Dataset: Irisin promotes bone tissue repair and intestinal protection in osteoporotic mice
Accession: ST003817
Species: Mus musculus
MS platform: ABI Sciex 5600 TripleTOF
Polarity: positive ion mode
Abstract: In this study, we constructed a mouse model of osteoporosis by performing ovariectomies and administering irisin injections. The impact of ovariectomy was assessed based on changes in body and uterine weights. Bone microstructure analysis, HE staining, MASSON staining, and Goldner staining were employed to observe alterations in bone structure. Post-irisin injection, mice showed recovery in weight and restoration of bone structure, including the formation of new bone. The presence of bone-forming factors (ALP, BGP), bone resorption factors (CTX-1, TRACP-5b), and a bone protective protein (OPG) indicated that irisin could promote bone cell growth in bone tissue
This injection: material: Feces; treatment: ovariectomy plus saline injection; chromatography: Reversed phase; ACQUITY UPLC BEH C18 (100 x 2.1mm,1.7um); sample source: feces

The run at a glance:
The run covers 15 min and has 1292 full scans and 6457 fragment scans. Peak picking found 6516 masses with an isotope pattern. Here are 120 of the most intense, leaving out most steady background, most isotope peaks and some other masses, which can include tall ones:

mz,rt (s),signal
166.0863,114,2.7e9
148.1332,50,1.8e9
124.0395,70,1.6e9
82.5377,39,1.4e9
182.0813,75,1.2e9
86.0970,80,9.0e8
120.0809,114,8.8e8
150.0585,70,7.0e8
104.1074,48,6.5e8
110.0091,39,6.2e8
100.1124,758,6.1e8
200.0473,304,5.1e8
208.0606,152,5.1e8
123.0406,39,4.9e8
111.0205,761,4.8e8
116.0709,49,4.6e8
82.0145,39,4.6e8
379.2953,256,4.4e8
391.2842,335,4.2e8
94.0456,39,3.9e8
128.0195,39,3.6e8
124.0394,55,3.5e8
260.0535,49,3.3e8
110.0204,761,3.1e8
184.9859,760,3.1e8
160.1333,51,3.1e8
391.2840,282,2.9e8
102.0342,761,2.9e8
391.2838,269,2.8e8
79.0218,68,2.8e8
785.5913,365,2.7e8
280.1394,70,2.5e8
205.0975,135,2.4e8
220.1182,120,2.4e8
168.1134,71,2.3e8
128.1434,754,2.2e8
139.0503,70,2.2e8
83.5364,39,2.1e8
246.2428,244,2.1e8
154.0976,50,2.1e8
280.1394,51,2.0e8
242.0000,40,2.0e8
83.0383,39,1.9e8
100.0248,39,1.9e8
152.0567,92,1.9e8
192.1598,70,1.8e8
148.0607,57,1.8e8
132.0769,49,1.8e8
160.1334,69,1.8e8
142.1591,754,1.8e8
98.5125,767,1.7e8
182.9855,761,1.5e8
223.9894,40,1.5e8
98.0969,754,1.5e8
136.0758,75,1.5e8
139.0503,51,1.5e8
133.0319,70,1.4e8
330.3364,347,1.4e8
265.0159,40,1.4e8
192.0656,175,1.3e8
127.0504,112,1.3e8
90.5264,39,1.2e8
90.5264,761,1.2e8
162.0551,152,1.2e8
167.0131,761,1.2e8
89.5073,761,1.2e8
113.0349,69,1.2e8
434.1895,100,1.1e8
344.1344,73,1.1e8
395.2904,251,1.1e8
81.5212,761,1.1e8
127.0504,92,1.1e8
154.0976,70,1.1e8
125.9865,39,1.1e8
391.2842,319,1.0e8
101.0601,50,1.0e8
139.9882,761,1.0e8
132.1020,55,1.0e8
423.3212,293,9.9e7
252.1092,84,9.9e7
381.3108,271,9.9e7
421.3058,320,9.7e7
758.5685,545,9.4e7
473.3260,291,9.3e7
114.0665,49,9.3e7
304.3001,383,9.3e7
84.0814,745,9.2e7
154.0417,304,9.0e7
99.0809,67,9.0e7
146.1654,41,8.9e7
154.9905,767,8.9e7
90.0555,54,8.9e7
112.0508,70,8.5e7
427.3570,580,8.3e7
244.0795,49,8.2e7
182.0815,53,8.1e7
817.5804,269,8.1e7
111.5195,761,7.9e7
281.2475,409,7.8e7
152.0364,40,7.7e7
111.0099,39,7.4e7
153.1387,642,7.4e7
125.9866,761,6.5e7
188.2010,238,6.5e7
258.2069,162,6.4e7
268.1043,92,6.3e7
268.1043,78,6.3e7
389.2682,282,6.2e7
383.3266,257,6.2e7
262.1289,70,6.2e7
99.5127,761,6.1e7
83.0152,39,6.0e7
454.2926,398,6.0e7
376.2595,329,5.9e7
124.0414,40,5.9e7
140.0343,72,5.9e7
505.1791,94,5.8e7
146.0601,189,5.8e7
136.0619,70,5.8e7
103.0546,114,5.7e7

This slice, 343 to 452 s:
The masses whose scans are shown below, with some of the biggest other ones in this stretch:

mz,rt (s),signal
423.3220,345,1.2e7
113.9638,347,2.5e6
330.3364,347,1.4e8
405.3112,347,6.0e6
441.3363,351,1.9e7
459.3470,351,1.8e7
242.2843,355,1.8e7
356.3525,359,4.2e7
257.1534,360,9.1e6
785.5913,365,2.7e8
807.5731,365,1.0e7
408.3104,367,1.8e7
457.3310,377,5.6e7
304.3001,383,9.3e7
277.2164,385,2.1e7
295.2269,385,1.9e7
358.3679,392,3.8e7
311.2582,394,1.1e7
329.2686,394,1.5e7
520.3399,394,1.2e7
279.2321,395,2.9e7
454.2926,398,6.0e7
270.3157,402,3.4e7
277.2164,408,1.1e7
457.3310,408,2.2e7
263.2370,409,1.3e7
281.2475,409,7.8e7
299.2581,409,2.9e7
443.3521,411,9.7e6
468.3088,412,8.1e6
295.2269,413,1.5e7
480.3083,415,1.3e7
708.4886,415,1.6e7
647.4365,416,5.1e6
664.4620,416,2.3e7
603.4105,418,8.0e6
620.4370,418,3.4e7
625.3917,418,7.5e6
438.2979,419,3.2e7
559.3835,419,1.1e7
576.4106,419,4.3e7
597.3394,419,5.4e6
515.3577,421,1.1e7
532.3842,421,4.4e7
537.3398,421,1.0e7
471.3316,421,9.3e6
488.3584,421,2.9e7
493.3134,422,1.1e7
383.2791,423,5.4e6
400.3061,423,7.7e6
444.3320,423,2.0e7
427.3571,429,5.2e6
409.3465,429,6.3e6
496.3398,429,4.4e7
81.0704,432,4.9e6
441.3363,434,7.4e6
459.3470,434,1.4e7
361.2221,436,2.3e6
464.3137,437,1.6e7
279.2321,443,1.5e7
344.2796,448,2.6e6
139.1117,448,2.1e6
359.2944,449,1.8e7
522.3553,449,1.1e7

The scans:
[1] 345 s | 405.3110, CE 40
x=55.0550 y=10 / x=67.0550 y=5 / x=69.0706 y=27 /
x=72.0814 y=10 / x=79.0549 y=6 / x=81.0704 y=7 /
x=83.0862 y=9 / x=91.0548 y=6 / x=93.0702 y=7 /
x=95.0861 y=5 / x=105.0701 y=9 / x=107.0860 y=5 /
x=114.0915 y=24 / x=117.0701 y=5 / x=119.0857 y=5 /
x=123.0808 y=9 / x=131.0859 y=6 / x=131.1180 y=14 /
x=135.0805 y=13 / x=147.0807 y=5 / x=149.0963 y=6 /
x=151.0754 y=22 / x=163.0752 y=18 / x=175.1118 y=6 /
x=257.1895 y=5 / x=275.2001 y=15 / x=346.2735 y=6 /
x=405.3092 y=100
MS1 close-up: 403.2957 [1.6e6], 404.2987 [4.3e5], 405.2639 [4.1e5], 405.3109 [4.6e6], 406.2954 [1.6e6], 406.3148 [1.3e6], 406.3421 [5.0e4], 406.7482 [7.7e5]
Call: Ranked ion formulas (unconfirmed): C24H41N2O3+, score 0.72. If right, neutral C24H40N2O3, [M+H]+. If C24H41N2O3+: peaks explained: 175.1118 C12H15O+, 163.0752 C10H11O2+, 151.0754 C9H11O2+, 149.0963 C10H13O+, 147.0807 C10H11O+, 135.0805 C9H11O+, 131.1180 C6H15N2O+, 131.0859 C10H11+, 123.0808 C8H11O+, 119.0857 C9H11+, 117.0701 C9H9+, 114.0915 C6H12NO+, 107.0860 C8H11+, 105.0701 C8H9+, 95.0861 C7H11+, 93.0702 C7H9+, 91.0548 C7H7+, 83.0862 C6H11+, 81.0704 C6H9+, 79.0549 C6H7+, 72.0814 C4H10N+, 69.0706 C5H9+, 67.0550 C5H7+, 55.0550 C4H7+.

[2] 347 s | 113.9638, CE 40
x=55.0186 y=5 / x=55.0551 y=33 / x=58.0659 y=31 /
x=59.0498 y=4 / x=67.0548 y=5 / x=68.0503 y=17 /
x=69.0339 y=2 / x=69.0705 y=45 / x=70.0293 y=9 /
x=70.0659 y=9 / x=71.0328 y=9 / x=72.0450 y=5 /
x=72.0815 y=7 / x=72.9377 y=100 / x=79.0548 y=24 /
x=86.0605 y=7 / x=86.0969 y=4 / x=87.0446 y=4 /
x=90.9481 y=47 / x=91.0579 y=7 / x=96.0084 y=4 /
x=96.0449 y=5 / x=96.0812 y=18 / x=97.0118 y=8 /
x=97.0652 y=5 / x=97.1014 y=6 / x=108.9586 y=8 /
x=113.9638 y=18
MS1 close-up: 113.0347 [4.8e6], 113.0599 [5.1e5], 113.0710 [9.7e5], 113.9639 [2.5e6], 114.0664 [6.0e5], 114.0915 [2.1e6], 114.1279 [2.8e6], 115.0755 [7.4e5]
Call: Reads as iron adduct ion (FeC2H4NO+). (p = 0.97) The spectrum may be mixed.

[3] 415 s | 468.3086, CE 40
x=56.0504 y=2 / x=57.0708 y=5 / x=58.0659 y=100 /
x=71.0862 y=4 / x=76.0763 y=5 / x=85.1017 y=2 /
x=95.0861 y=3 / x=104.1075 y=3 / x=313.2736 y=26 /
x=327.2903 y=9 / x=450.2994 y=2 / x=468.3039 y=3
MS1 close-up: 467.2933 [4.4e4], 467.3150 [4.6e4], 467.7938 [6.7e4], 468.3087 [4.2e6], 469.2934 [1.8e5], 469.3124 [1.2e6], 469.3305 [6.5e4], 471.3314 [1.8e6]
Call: Composition C22H47NO7P+; not identified further. (p = 0.97). Class: Glycerophospholipids.
Annotated peaks:
- 327.2903: C20H39O3+
- 76.0763: C3H10NO+
- 58.0659: C3H8N+
- 57.0708: C4H9+

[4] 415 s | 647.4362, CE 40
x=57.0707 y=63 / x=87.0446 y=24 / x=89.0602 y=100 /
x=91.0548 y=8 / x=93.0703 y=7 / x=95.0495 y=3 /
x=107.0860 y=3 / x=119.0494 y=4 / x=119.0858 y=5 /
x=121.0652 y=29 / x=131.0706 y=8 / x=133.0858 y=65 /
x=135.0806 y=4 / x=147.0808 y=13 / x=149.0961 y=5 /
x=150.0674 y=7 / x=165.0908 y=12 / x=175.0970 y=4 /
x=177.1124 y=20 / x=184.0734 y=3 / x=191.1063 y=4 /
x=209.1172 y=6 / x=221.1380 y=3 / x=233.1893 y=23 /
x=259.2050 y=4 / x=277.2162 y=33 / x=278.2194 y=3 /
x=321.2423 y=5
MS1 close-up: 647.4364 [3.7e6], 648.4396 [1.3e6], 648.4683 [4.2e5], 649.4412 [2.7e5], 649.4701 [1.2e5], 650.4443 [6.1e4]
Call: C34H63O11+; most likely C34H62O11 as [M+H]+. No structure assigned. (p = 0.92).
Annotated peaks:
- 321.2423: C20H33O3+
- 277.2162: C18H29O2+
- 209.1172: C12H17O3+
- 177.1124: C8H17O4+
- 175.0970: C8H15O4+
- 165.0908: C10H13O2+
- 149.0961: C10H13O+
- 147.0808: C10H11O+
- 133.0858: C6H13O3+
- 131.0706: C6H11O3+
- 121.0652: C8H9O+
- 119.0858: C9H11+
- 93.0703: C7H9+
- 91.0548: C7H7+
- 89.0602: C4H9O2+
- 87.0446: C4H7O2+
- 57.0707: C4H9+
Candidates for C34H62O11 [M+H]+, with the chance of each:
- Oxtoxynol-10, CC(C)(C)CC(C)(C)c1ccc(OCCOCCOCCOCCOCCOCCOCCOCCOCCOCCO)cc1 0.46
- not listed 0.54

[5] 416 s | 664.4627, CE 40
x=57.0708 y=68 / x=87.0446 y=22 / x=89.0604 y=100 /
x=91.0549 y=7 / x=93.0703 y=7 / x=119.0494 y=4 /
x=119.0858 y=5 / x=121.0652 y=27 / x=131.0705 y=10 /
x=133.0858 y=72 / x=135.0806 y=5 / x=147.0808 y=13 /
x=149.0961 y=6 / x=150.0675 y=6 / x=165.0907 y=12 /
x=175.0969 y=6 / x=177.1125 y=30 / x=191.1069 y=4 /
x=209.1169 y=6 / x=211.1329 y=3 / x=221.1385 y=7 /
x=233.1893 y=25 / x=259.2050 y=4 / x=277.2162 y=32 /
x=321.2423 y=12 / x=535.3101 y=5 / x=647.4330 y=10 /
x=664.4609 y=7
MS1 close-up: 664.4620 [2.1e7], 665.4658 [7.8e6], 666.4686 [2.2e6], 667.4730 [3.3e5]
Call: Elutes with scan 4, and the two masses fit one molecule, C34H62O11, as [M+H]+ there and [M+NH4]+ here. That would make the ion C34H66NO11+.
Annotated peaks:
- 664.4609: C34H66NO11+ precursor
- 277.2162: C18H29O2+
- 221.1385: C10H21O5+
- 211.1329: C12H19O3+
- 191.1069: C12H15O2+
- 177.1125: C8H17O4+
- 175.0969: C8H15O4+
- 165.0907: C10H13O2+
- 149.0961: C10H13O+
- 147.0808: C10H11O+
- 135.0806: C9H11O+
- 133.0858: C6H13O3+
- 131.0705: C6H11O3+
- 121.0652: C8H9O+
- 119.0858: C9H11+
- 119.0494: C8H7O+
- 93.0703: C7H9+
- 91.0549: C7H7+
- 89.0604: C4H9O2+
- 87.0446: C4H7O2+
- 57.0708: C4H9+

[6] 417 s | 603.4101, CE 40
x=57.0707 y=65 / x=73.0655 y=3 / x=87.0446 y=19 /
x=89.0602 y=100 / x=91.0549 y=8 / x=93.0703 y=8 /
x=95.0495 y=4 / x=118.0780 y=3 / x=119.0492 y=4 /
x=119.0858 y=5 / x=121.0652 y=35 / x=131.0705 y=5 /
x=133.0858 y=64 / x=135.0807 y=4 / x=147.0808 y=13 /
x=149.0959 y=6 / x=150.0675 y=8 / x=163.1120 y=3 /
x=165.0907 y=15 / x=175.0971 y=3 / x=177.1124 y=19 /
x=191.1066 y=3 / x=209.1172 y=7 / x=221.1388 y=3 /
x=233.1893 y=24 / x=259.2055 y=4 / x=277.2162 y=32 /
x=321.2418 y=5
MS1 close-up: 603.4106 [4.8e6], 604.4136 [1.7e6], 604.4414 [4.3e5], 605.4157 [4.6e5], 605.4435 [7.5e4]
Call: Tentatively Igepal CA, CC(C)(C)CC(C)(C)c1ccc(OCCOCCOCCOCCOCCOCCOCCOCCOCCO)cc1 (C32H58O10, [M+H]+). (p = 0.58). Class: Benzene and substituted derivatives.
Annotated peaks:
- 277.2162: C18H29O2+
- 209.1172: C12H17O3+
- 177.1124: C8H17O4+
- 165.0907: C10H13O2+
- 149.0959: C10H13O+
- 147.0808: C10H11O+
- 135.0807: C9H11O+
- 133.0858: C6H13O3+
- 131.0705: C6H11O3+
- 121.0652: C8H9O+
- 119.0858: C9H11+
- 119.0492: C8H7O+
- 95.0495: C6H7O+
- 93.0703: C7H9+
- 91.0549: C7H7+
- 89.0602: C4H9O2+
- 87.0446: C4H7O2+
- 57.0707: C4H9+
Candidates for C32H58O10 [M+H]+, with the chance of each:
- Igepal CA, CC(C)(C)CC(C)(C)c1ccc(OCCOCCOCCOCCOCCOCCOCCOCCOCCO)cc1 0.58
- not listed 0.42

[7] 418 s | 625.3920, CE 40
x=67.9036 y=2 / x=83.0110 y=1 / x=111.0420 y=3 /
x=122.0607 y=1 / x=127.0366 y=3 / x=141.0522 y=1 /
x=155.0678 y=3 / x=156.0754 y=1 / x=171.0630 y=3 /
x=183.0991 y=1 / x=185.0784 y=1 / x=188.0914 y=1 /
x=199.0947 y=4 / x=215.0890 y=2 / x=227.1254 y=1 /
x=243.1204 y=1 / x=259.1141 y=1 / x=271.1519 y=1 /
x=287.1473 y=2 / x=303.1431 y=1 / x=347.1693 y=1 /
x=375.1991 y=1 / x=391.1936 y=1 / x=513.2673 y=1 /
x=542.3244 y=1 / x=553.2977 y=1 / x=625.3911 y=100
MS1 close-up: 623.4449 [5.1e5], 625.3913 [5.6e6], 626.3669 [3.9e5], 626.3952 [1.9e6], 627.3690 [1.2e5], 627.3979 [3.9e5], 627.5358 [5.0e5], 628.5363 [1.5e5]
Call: Elutes with scan 6, and together they fit one molecule, C32H58O10, as [M+H]+ there and [M+Na]+ here. That would make the ion C32H58NaO10+.
Annotated peaks:
- 625.3911: C32H58NaO10+ precursor
- 513.2673: C24H42NaO10+
- 375.1991: C16H32NaO8+
- 347.1693: C14H28NaO8+
- 303.1431: C12H24NaO7+
- 287.1473: C12H24NaO6+
- 271.1519: C12H24NaO5+
- 243.1204: C10H20NaO5+
- 227.1254: C10H20NaO4+
- 215.0890: C8H16NaO5+
- 199.0947: C8H16NaO4+
- 185.0784: C7H14NaO4+
- 183.0991: C8H16NaO3+
- 171.0630: C6H12NaO4+
- 155.0678: C6H12NaO3+
- 141.0522: C5H10NaO3+
- 127.0366: C4H8NaO3+
- 111.0420: C4H8NaO2+
- 83.0110: C2H4NaO2+
Candidates for C32H58O10 [M+Na]+, with the chance of each:
- Igepal CA, CC(C)(C)CC(C)(C)c1ccc(OCCOCCOCCOCCOCCOCCOCCOCCOCCO)cc1 0.48
- CCCCCCCCc1ccccc1OCCOCCOCCOCCOCCOCCOCCOCCOCCO 0.04
- not listed 0.48

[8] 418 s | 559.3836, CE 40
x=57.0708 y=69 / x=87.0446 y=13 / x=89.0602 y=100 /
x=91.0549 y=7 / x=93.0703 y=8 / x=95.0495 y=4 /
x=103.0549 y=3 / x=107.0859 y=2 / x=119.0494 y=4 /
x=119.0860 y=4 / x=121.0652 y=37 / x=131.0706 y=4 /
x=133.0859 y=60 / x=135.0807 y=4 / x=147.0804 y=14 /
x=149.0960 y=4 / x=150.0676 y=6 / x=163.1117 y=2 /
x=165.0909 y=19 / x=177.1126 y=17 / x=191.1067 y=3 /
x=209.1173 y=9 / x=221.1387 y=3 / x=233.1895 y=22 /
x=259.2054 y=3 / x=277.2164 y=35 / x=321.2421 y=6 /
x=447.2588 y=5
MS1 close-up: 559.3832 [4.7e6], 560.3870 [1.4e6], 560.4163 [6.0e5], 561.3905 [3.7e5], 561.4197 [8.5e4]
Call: Tentatively Anapoe-X-114, CC(C)(C)CC(C)(C)c1ccc(OCCOCCOCCOCCOCCOCCOCCOCCO)cc1 (C30H54O9, [M+H]+). (p = 0.70).
Annotated peaks:
- 447.2588: C22H39O9+
- 277.2164: C18H29O2+
- 209.1173: C12H17O3+
- 177.1126: C8H17O4+
- 165.0909: C10H13O2+
- 149.0960: C10H13O+
- 147.0804: C10H11O+
- 133.0859: C6H13O3+
- 131.0706: C6H11O3+
- 121.0652: C8H9O+
- 119.0860: C9H11+
- 119.0494: C8H7O+
- 95.0495: C6H7O+
- 93.0703: C7H9+
- 91.0549: C7H7+
- 89.0602: C4H9O2+
- 87.0446: C4H7O2+
- 57.0708: C4H9+
Candidates for C30H54O9 [M+H]+, with the chance of each:
- Anapoe-X-114, CC(C)(C)CC(C)(C)c1ccc(OCCOCCOCCOCCOCCOCCOCCOCCO)cc1 0.70
- not listed 0.30

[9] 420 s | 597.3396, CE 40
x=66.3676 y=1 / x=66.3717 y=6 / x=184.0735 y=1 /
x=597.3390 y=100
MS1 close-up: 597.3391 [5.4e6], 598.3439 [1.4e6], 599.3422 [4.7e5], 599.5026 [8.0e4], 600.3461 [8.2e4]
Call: Elutes with scan 8, and together they fit one molecule, C30H54O9, as [M+H]+ there and [M+K]+ here. That would make the ion C30H54KO9+.

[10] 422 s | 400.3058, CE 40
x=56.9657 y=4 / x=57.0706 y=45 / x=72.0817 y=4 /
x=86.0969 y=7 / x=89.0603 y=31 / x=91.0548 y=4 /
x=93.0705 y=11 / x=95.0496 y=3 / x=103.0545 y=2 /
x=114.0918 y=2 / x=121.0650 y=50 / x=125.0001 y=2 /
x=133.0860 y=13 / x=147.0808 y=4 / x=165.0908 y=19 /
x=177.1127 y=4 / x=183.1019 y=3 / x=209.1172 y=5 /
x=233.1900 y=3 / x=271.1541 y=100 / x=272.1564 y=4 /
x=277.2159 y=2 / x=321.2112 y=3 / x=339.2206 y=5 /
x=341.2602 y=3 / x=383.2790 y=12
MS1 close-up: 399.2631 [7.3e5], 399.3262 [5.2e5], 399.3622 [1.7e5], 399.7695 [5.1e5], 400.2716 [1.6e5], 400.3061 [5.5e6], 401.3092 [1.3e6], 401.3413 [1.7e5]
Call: Composition C22H42NO5+; not identified further. (p = 1.00). Class: Benzene and substituted derivatives.
Annotated peaks:
- 271.1541: C14H23O5+
- 209.1172: C12H17O3+
- 165.0908: C10H13O2+
- 121.0650: C8H9O+
- 93.0705: C7H9+
- 57.0706: C4H9+

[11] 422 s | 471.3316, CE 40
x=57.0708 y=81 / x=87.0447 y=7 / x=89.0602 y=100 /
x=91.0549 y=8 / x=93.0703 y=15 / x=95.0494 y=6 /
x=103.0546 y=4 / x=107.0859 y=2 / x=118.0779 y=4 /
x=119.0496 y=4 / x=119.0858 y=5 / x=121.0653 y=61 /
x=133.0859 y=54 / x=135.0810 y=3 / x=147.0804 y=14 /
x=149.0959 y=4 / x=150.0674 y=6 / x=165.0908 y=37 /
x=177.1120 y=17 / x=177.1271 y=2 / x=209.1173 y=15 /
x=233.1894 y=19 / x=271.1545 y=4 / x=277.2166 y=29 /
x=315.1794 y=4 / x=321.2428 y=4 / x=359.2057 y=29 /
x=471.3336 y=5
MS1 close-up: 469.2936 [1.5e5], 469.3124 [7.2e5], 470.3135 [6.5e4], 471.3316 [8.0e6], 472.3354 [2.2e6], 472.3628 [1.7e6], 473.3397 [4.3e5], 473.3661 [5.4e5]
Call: Likely CC(C)(C)CC(C)(C)c1ccc(OCCOCCOCCOCCOCCOCCO)cc1 (C26H46O7, [M+H]+). (p = 0.76). Class: Benzene and substituted derivatives.
Annotated peaks:
- 471.3336: C26H47O7+ precursor
- 277.2166: C18H29O2+
- 271.1545: C14H23O5+
- 209.1173: C12H17O3+
- 165.0908: C10H13O2+
- 147.0804: C10H11O+
- 121.0653: C8H9O+
- 119.0858: C9H11+
- 119.0496: C8H7O+
- 103.0546: C8H7+
- 95.0494: C6H7O+
- 93.0703: C7H9+
- 91.0549: C7H7+
- 87.0447: C4H7O2+
- 57.0708: C4H9+
Candidates for C26H46O7 [M+H]+, with the chance of each:
- CC(C)(C)CC(C)(C)c1ccc(OCCOCCOCCOCCOCCOCCO)cc1 0.76
- not listed 0.24

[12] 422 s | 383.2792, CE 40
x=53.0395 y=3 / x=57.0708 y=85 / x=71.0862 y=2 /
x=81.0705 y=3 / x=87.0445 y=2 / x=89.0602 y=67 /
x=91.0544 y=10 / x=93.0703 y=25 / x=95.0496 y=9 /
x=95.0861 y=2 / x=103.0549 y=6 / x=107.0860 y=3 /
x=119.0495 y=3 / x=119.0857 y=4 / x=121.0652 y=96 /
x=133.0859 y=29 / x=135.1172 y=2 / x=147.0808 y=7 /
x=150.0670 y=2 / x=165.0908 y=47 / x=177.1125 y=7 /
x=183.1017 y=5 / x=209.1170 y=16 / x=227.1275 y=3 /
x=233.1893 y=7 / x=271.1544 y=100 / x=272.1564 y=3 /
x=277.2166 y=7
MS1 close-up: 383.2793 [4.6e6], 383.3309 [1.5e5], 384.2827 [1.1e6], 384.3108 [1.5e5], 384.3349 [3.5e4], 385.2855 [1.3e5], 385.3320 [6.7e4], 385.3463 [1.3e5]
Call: Likely Triton X-45(n=4), CC(C)(C)CC(C)(C)c1ccc(OCCOCCOCCOCCO)cc1 (C22H38O5, [M+H]+). (p = 0.77).
Annotated peaks:
- 277.2166: C18H29O2+
- 271.1544: C14H23O5+
- 183.1017: C10H15O3+
- 165.0908: C10H13O2+
- 147.0808: C10H11O+
- 121.0652: C8H9O+
- 119.0857: C9H11+
- 103.0549: C8H7+
- 95.0496: C6H7O+
- 93.0703: C7H9+
- 91.0544: C7H7+
- 57.0708: C4H9+
Candidates for C22H38O5 [M+H]+, with the chance of each:
- Triton X-45(n=4), CC(C)(C)CC(C)(C)c1ccc(OCCOCCOCCOCCO)cc1 0.77
- not listed 0.23

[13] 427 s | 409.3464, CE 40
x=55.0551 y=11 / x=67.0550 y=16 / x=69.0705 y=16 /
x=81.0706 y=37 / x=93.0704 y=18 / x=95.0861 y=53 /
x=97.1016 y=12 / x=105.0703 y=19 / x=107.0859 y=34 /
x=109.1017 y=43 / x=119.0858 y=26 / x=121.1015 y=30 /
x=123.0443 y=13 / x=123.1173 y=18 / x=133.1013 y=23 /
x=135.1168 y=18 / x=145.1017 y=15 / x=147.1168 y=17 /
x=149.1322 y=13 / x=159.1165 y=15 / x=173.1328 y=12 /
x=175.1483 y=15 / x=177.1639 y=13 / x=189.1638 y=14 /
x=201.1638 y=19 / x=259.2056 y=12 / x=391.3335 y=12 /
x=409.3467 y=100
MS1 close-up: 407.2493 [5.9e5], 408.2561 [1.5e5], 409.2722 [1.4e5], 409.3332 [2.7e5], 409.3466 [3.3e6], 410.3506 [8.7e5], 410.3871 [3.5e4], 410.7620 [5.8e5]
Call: Composition C29H45O+; not identified further. (p = 1.00).
Annotated peaks:
- 409.3467: C29H45O+ precursor
- 259.2056: C18H27O+
- 201.1638: C15H21+
- 189.1638: C14H21+
- 177.1639: C13H21+
- 175.1483: C13H19+
- 173.1328: C13H17+
- 159.1165: C12H15+
- 149.1322: C11H17+
- 147.1168: C11H15+
- 145.1017: C11H13+
- 135.1168: C10H15+
- 133.1013: C10H13+
- 123.1173: C9H15+
- 121.1015: C9H13+
- 119.0858: C9H11+
- 109.1017: C8H13+
- 107.0859: C8H11+
- 105.0703: C8H9+
- 97.1016: C7H13+
- 95.0861: C7H11+
- 93.0704: C7H9+
- 81.0706: C6H9+
- 69.0705: C5H9+
- 67.0550: C5H7+
- 55.0551: C4H7+

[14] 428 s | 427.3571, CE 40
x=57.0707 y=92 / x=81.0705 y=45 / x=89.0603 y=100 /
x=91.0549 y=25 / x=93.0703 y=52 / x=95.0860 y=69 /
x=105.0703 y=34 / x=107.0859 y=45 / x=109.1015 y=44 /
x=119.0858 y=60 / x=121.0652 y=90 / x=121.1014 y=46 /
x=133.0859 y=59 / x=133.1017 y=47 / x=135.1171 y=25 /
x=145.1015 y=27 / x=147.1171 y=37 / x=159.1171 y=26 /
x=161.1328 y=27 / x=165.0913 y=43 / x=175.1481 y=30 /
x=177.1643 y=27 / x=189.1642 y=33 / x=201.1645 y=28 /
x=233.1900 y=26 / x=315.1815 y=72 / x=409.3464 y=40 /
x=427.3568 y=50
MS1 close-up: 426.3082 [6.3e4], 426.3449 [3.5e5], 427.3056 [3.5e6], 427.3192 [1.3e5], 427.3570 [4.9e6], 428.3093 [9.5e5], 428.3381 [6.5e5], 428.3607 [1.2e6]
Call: Tentative composition C29H47O2+. (p = 0.81).
Annotated peaks:
- 427.3568: C29H47O2+ precursor
- 409.3464: C29H45O+
- 233.1900: C16H25O+
- 201.1645: C15H21+
- 189.1642: C14H21+
- 177.1643: C13H21+
- 175.1481: C13H19+
- 165.0913: C10H13O2+
- 161.1328: C12H17+
- 159.1171: C12H15+
- 147.1171: C11H15+
- 145.1015: C11H13+
- 135.1171: C10H15+
- 133.1017: C10H13+
- 121.1014: C9H13+
- 121.0652: C8H9O+
- 119.0858: C9H11+
- 109.1015: C8H13+
- 107.0859: C8H11+
- 105.0703: C8H9+
- 95.0860: C7H11+
- 93.0703: C7H9+
- 91.0549: C7H7+
- 81.0705: C6H9+
- 57.0707: C4H9+

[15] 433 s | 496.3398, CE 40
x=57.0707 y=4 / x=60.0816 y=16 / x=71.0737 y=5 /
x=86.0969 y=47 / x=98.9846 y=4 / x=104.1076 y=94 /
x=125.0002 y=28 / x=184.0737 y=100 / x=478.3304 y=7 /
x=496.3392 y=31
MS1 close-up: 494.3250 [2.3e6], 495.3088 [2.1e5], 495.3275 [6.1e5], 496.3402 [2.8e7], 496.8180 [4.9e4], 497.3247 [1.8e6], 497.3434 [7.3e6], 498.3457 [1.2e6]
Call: LPC 16:0, C24H50NO7P, [M+H]+; lysophosphatidylcholine by its class-specific fragments. Branching and the place of the chain on the backbone are not determined.
Annotated peaks:
- 496.3392: C24H51NO7P+ precursor
- 478.3304: C24H49NO6P+
- 184.0737: C5H15NO4P+
- 125.0002: C2H6O4P+
- 104.1076: C5H14NO+
- 98.9846: H4O4P+
- 86.0969: C5H12N+
- 60.0816: C3H10N+

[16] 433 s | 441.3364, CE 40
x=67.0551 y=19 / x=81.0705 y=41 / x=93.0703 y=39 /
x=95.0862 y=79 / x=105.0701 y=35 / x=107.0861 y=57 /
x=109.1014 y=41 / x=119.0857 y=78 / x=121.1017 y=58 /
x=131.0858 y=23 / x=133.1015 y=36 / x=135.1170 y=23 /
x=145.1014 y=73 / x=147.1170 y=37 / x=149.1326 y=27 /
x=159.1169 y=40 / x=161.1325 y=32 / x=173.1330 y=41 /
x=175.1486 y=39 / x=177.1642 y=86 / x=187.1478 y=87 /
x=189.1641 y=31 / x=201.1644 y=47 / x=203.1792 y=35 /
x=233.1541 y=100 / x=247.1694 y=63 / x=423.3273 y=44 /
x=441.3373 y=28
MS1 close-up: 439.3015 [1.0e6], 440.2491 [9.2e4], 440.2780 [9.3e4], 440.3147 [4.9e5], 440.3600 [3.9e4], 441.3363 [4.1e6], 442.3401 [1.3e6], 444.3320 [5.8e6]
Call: Composition C29H45O3+; not identified further. (p = 1.00).
Annotated peaks:
- 441.3373: C29H45O3+ precursor
- 423.3273: C29H43O2+
- 247.1694: C16H23O2+
- 233.1541: C15H21O2+
- 203.1792: C15H23+
- 201.1644: C15H21+
- 189.1641: C14H21+
- 177.1642: C13H21+
- 175.1486: C13H19+
- 173.1330: C13H17+
- 161.1325: C12H17+
- 159.1169: C12H15+
- 149.1326: C11H17+
- 147.1170: C11H15+
- 145.1014: C11H13+
- 135.1170: C10H15+
- 133.1015: C10H13+
- 131.0858: C10H11+
- 121.1017: C9H13+
- 119.0857: C9H11+
- 109.1014: C8H13+
- 107.0861: C8H11+
- 105.0701: C8H9+
- 95.0862: C7H11+
- 93.0703: C7H9+
- 81.0705: C6H9+
- 67.0551: C5H7+

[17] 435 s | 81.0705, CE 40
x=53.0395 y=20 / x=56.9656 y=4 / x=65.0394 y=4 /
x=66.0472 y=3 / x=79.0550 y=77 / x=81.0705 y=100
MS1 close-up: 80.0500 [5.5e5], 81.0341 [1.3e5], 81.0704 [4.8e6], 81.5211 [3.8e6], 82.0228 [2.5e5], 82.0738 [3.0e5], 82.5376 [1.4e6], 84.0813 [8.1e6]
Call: Mass differences fit C2H4 to 53.0395. Low-mass fragments fit 79.0550 C6H7+, 65.0394 C5H5+.

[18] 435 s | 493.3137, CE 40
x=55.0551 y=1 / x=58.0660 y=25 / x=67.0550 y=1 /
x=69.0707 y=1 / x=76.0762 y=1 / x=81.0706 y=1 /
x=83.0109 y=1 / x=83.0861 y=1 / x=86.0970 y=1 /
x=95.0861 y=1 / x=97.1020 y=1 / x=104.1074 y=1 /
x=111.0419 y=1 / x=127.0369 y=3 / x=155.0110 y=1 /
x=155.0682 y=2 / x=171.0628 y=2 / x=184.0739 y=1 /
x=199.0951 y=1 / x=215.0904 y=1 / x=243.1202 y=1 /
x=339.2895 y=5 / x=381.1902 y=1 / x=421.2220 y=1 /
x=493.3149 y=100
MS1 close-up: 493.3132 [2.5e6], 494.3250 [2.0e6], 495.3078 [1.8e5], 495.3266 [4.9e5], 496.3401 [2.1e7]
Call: This mass peaks at the same time as that of scan 11, and together they fit one molecule, C26H46O7, as [M+H]+ there and [M+Na]+ here. That would make the ion C26H46NaO7+.

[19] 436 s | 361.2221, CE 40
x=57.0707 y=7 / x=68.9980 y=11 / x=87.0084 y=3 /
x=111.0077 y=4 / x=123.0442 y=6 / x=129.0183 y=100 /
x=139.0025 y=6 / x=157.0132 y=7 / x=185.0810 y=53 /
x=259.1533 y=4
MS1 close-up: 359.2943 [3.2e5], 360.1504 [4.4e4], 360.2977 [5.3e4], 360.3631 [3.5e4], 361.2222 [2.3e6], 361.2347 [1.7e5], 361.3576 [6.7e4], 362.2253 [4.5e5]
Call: [M+H]+ of Tributyl citrate (C18H32O7); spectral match. CCCCOC(=O)CC(O)(CC(=O)OCCCC)C(=O)OCCCC.
Annotated peaks:
- 185.0810: C9H13O4+
- 157.0132: C6H5O5+
- 129.0183: C5H5O4+
- 111.0077: C5H3O3+
- 87.0084: C3H3O3+
- 68.9980: C3HO2+
- 57.0707: C4H9+

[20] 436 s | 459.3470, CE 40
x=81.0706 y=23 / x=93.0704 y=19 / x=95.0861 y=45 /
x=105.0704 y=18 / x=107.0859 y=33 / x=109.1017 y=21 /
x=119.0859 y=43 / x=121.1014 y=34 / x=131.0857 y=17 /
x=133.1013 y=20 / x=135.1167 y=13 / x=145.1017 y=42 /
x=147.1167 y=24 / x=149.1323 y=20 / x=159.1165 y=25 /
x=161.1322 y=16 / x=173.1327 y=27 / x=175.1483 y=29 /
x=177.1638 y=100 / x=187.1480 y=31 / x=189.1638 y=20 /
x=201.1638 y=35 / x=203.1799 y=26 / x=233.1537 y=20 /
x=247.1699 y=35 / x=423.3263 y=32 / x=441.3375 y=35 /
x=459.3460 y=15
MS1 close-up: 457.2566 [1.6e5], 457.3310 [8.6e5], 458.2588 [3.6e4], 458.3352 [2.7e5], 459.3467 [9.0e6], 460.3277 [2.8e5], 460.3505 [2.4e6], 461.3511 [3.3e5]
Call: C29H47O4+; most likely C29H46O4 as [M+H]+. No structure assigned. (p = 0.95).
Annotated peaks:
- 459.3460: C29H47O4+ precursor
- 441.3375: C29H45O3+
- 423.3263: C29H43O2+
- 247.1699: C16H23O2+
- 233.1537: C15H21O2+
- 203.1799: C15H23+
- 201.1638: C15H21+
- 189.1638: C14H21+
- 187.1480: C14H19+
- 177.1638: C13H21+
- 175.1483: C13H19+
- 173.1327: C13H17+
- 161.1322: C12H17+
- 159.1165: C12H15+
- 149.1323: C11H17+
- 147.1167: C11H15+
- 145.1017: C11H13+
- 135.1167: C10H15+
- 133.1013: C10H13+
- 131.0857: C10H11+
- 121.1014: C9H13+
- 119.0859: C9H11+
- 109.1017: C8H13+
- 107.0859: C8H11+
- 105.0704: C8H9+
- 95.0861: C7H11+
- 93.0704: C7H9+
- 81.0706: C6H9+

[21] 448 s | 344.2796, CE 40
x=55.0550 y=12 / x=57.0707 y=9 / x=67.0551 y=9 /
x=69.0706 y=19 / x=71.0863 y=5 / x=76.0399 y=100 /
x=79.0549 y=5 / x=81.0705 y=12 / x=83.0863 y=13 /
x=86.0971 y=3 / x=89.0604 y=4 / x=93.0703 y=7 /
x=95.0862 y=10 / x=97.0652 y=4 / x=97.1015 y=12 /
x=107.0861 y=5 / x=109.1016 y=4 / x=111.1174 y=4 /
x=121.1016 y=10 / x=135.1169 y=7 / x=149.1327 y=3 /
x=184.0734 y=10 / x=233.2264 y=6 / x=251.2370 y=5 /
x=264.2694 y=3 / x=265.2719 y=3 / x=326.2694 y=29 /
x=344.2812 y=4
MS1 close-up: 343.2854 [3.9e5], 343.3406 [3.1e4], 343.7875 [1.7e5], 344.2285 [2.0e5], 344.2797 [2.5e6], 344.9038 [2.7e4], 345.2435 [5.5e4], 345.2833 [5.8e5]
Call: Composition C19H38NO4+; not identified further. (p = 1.00). Class: Carboxylic acids and derivatives.
Annotated peaks:
- 344.2812: C19H38NO4+ precursor
- 326.2694: C19H36NO3+
- 251.2370: C17H31O+
- 233.2264: C17H29+
- 135.1169: C10H15+
- 121.1016: C9H13+
- 109.1016: C8H13+
- 107.0861: C8H11+
- 97.1015: C7H13+
- 95.0862: C7H11+
- 93.0703: C7H9+
- 83.0863: C6H11+
- 81.0705: C6H9+
- 79.0549: C6H7+
- 76.0399: C2H6NO2+
- 71.0863: C5H11+
- 69.0706: C5H9+
- 67.0551: C5H7+
- 57.0707: C4H9+
- 55.0550: C4H7+

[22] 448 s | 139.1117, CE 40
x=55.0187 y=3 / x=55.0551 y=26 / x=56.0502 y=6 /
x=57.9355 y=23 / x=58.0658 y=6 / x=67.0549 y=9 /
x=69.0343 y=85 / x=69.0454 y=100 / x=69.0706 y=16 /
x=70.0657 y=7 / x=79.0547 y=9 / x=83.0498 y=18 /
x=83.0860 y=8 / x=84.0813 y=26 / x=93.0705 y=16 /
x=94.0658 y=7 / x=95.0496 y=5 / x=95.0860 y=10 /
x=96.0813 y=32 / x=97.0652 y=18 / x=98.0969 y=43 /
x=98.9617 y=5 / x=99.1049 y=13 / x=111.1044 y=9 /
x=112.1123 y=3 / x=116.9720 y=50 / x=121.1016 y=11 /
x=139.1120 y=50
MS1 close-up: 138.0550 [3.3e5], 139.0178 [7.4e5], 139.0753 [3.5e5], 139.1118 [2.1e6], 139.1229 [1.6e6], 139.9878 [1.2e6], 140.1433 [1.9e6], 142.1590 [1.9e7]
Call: Low-mass fragments fit 121.1016 C9H13+, 98.0969 C6H12N+, 97.0652 C6H9O+, 96.0813 C6H10N+, 95.0860 C7H11+, 95.0496 C6H7O+, 94.0658 C6H8N+, 93.0705 C7H9+, 84.0813 C5H10N+, 83.0860 C6H11+, 83.0498 C5H7O+, 79.0547 C6H7+, 70.0657 C4H8N+, 69.0706 C5H9+, 69.0454 C3H5N2+, 69.0343 C4H5O+, 67.0549 C5H7+, 55.0551 C4H7+. Possible markers: 84.0813 (lysine or pipecolate immonium). The spectrum may be mixed.

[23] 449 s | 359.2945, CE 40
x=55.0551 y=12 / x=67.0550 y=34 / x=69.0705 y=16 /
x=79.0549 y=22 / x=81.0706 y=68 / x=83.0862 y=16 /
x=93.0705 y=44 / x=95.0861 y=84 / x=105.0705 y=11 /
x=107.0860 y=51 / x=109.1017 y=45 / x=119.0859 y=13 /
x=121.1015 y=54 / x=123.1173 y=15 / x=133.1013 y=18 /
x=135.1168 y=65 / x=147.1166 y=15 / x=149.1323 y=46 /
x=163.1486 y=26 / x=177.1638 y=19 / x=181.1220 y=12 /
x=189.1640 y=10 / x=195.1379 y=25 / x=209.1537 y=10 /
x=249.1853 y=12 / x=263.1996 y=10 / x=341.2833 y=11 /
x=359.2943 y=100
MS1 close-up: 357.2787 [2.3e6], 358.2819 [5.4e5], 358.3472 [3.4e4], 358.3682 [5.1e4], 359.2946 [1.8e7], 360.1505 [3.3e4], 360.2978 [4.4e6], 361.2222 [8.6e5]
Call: Lithocholic acid, C24H40O3, [M+H-H2O]+, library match (level 2). SMILES CC(CCC(=O)O)C1CCC2C3CCC4CC(O)CCC4(C)C3CCC12C.
Annotated peaks:
- 359.2943: C24H39O2+ precursor
- 249.1853: C16H25O2+
- 209.1537: C13H21O2+
- 195.1379: C12H19O2+
- 189.1640: C14H21+
- 177.1638: C13H21+
- 163.1486: C12H19+
- 149.1323: C11H17+
- 147.1166: C11H15+
- 135.1168: C10H15+
- 133.1013: C10H13+
- 123.1173: C9H15+
- 121.1015: C9H13+
- 119.0859: C9H11+
- 109.1017: C8H13+
- 107.0860: C8H11+
- 105.0705: C8H9+
- 95.0861: C7H11+
- 93.0705: C7H9+
- 83.0862: C6H11+
- 81.0706: C6H9+
- 79.0549: C6H7+
- 69.0705: C5H9+
- 67.0550: C5H7+
- 55.0551: C4H7+

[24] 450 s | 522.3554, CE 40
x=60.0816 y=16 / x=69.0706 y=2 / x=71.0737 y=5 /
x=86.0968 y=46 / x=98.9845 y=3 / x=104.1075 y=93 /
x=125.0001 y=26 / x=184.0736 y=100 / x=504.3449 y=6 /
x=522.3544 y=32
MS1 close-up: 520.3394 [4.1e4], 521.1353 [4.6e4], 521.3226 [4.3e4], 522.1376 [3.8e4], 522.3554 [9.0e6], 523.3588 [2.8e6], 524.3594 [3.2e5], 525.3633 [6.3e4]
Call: Level 3: LPC 18:1 | C26H52NO7P | [M+H]+.
Annotated peaks:
- 522.3544: C26H53NO7P+ precursor
- 504.3449: C26H51NO6P+
- 184.0736: C5H15NO4P+
- 125.0001: C2H6O4P+
- 104.1075: C5H14NO+
- 86.0968: C5H12N+
- 60.0816: C3H10N+

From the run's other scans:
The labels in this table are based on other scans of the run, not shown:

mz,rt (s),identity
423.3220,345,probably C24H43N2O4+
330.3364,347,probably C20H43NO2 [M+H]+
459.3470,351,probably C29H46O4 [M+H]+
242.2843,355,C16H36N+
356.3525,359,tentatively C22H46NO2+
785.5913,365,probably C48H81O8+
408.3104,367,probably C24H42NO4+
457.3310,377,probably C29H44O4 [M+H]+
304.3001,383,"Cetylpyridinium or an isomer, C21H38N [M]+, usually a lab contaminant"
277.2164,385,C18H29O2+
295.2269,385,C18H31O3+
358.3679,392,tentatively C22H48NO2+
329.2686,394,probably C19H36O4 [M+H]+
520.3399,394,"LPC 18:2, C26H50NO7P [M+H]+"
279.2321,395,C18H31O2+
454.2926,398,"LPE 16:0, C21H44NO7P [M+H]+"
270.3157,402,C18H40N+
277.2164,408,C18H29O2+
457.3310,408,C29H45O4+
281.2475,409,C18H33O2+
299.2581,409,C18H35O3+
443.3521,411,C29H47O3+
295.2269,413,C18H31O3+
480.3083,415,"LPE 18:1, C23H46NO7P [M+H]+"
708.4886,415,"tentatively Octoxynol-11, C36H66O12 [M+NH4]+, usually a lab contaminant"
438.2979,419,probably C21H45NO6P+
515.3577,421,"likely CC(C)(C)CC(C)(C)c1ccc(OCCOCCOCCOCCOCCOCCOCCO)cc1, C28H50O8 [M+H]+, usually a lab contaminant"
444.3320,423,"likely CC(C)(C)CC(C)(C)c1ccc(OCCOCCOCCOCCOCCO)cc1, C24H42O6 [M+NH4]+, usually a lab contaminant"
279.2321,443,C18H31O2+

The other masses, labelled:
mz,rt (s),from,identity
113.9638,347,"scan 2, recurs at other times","probably an iron adduct ion (perhaps background, or a peak's tail)"
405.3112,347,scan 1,unassigned
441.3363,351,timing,probably [M+H-H2O]+ of the molecule that gives 459.3470 (C29H46O4)
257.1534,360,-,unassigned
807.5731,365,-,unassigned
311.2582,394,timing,probably [M+H-H2O]+ of the molecule that gives 329.2686 (C19H36O4)
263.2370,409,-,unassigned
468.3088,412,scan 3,C22H47NO7P+
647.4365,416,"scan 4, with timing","probably [M+H]+ of the molecule that gives 664.4620 (C34H62O11), in a PEG-type series, so probably a contaminant"
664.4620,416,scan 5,"probably C34H62O11 [M+NH4]+, in a PEG-type series, so probably a contaminant"
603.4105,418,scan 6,"tentatively Igepal CA, C32H58O10 [M+H]+, usually a lab contaminant"
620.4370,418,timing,"probably [M+NH4]+ of the molecule that gives 603.4105 (tentatively Igepal CA), usually a lab contaminant"
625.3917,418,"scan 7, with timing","probably [M+Na]+ of the molecule that gives 603.4105 (tentatively Igepal CA), usually a lab contaminant"
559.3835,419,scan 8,"tentatively Anapoe-X-114, C30H54O9 [M+H]+, usually a lab contaminant"
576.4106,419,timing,"probably [M+NH4]+ of the molecule that gives 559.3835 (tentatively Anapoe-X-114), usually a lab contaminant"
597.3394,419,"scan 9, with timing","probably [M+K]+ of the molecule that gives 559.3835 (tentatively Anapoe-X-114), usually a lab contaminant"
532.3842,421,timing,"probably [M+NH4]+ of the molecule that gives 515.3577 (C28H50O8), usually a lab contaminant"
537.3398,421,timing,"probably [M+Na]+ of the molecule that gives 515.3577 (C28H50O8), usually a lab contaminant"
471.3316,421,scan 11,"likely CC(C)(C)CC(C)(C)c1ccc(OCCOCCOCCOCCOCCOCCO)cc1, C26H46O7 [M+H]+, usually a lab contaminant"
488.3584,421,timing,"probably [M+NH4]+ of the molecule that gives 471.3316 (C26H46O7), usually a lab contaminant"
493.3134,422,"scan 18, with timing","probably [M+Na]+ of the molecule that gives 471.3316 (C26H46O7), usually a lab contaminant"
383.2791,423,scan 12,"likely Triton X-45(n=4), C22H38O5 [M+H]+, usually a lab contaminant"
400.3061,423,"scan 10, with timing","probably [M+NH4]+ of the molecule that gives 383.2791 (likely Triton X-45(n=4)), usually a lab contaminant"
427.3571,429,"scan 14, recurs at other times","tentatively C29H47O2+ (perhaps background, or a peak's tail)"
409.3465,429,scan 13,C29H45O+
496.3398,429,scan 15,"LPC 16:0, C24H50NO7P [M+H]+"
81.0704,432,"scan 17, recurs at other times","unassigned (perhaps background, or a peak's tail)"
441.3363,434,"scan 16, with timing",probably [M+H-H2O]+ of the molecule that gives 459.3470 (C29H46O4)
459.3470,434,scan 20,probably C29H46O4 [M+H]+
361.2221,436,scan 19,"putatively Tributyl citrate, C18H32O7 [M+H]+, usually a lab contaminant"
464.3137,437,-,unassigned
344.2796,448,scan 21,C19H38NO4+
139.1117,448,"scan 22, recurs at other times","unassigned (perhaps background, or a peak's tail)"
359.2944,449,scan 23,"putatively Lithocholic acid, C24H40O3 [M+H-H2O]+"
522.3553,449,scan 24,"LPC 18:1, C26H52NO7P [M+H]+"

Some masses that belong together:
- At 351 s, 2 masses probably come from one molecule, C29H46O4: 459.3470 [M+H]+ and 441.3363 [M+H-H2O]+.
- At 394 s, 2 masses probably come from one molecule, C19H36O4: 329.2686 [M+H]+ and 311.2582 [M+H-H2O]+.
- At 416 s, 2 masses probably come from one molecule, C34H62O11, in a PEG-type series, so probably a contaminant: 664.4620 [M+NH4]+ and 647.4365 [M+H]+.
- At 418 s, 3 masses probably come from one molecule, tentatively Igepal CA (C32H58O10), usually a lab contaminant: 603.4105 [M+H]+, 625.3917 [M+Na]+ and 620.4370 [M+NH4]+.
- At 419 s, 3 masses probably come from one molecule, tentatively Anapoe-X-114 (C30H54O9), usually a lab contaminant: 559.3835 [M+H]+, 576.4106 [M+NH4]+ and 597.3394 [M+K]+.
- At 421 s, 3 masses probably come from one molecule, likely CC(C)(C)CC(C)(C)c1ccc(OCCOCCOCCOCCOCCOCCOCCO)cc1 (C28H50O8), usually a lab contaminant: 515.3577 [M+H]+, 537.3398 [M+Na]+ and 532.3842 [M+NH4]+.
- At 421 s, 3 masses probably come from one molecule, likely CC(C)(C)CC(C)(C)c1ccc(OCCOCCOCCOCCOCCOCCO)cc1 (C26H46O7), usually a lab contaminant: 471.3316 [M+H]+, 493.3134 [M+Na]+ and 488.3584 [M+NH4]+.
- At 423 s, 2 masses probably come from one molecule, likely Triton X-45(n=4) (C22H38O5), usually a lab contaminant: 383.2791 [M+H]+ and 400.3061 [M+NH4]+.
- At 434 s, 2 masses probably come from one molecule, C29H46O4: 459.3470 [M+H]+ and 441.3363 [M+H-H2O]+.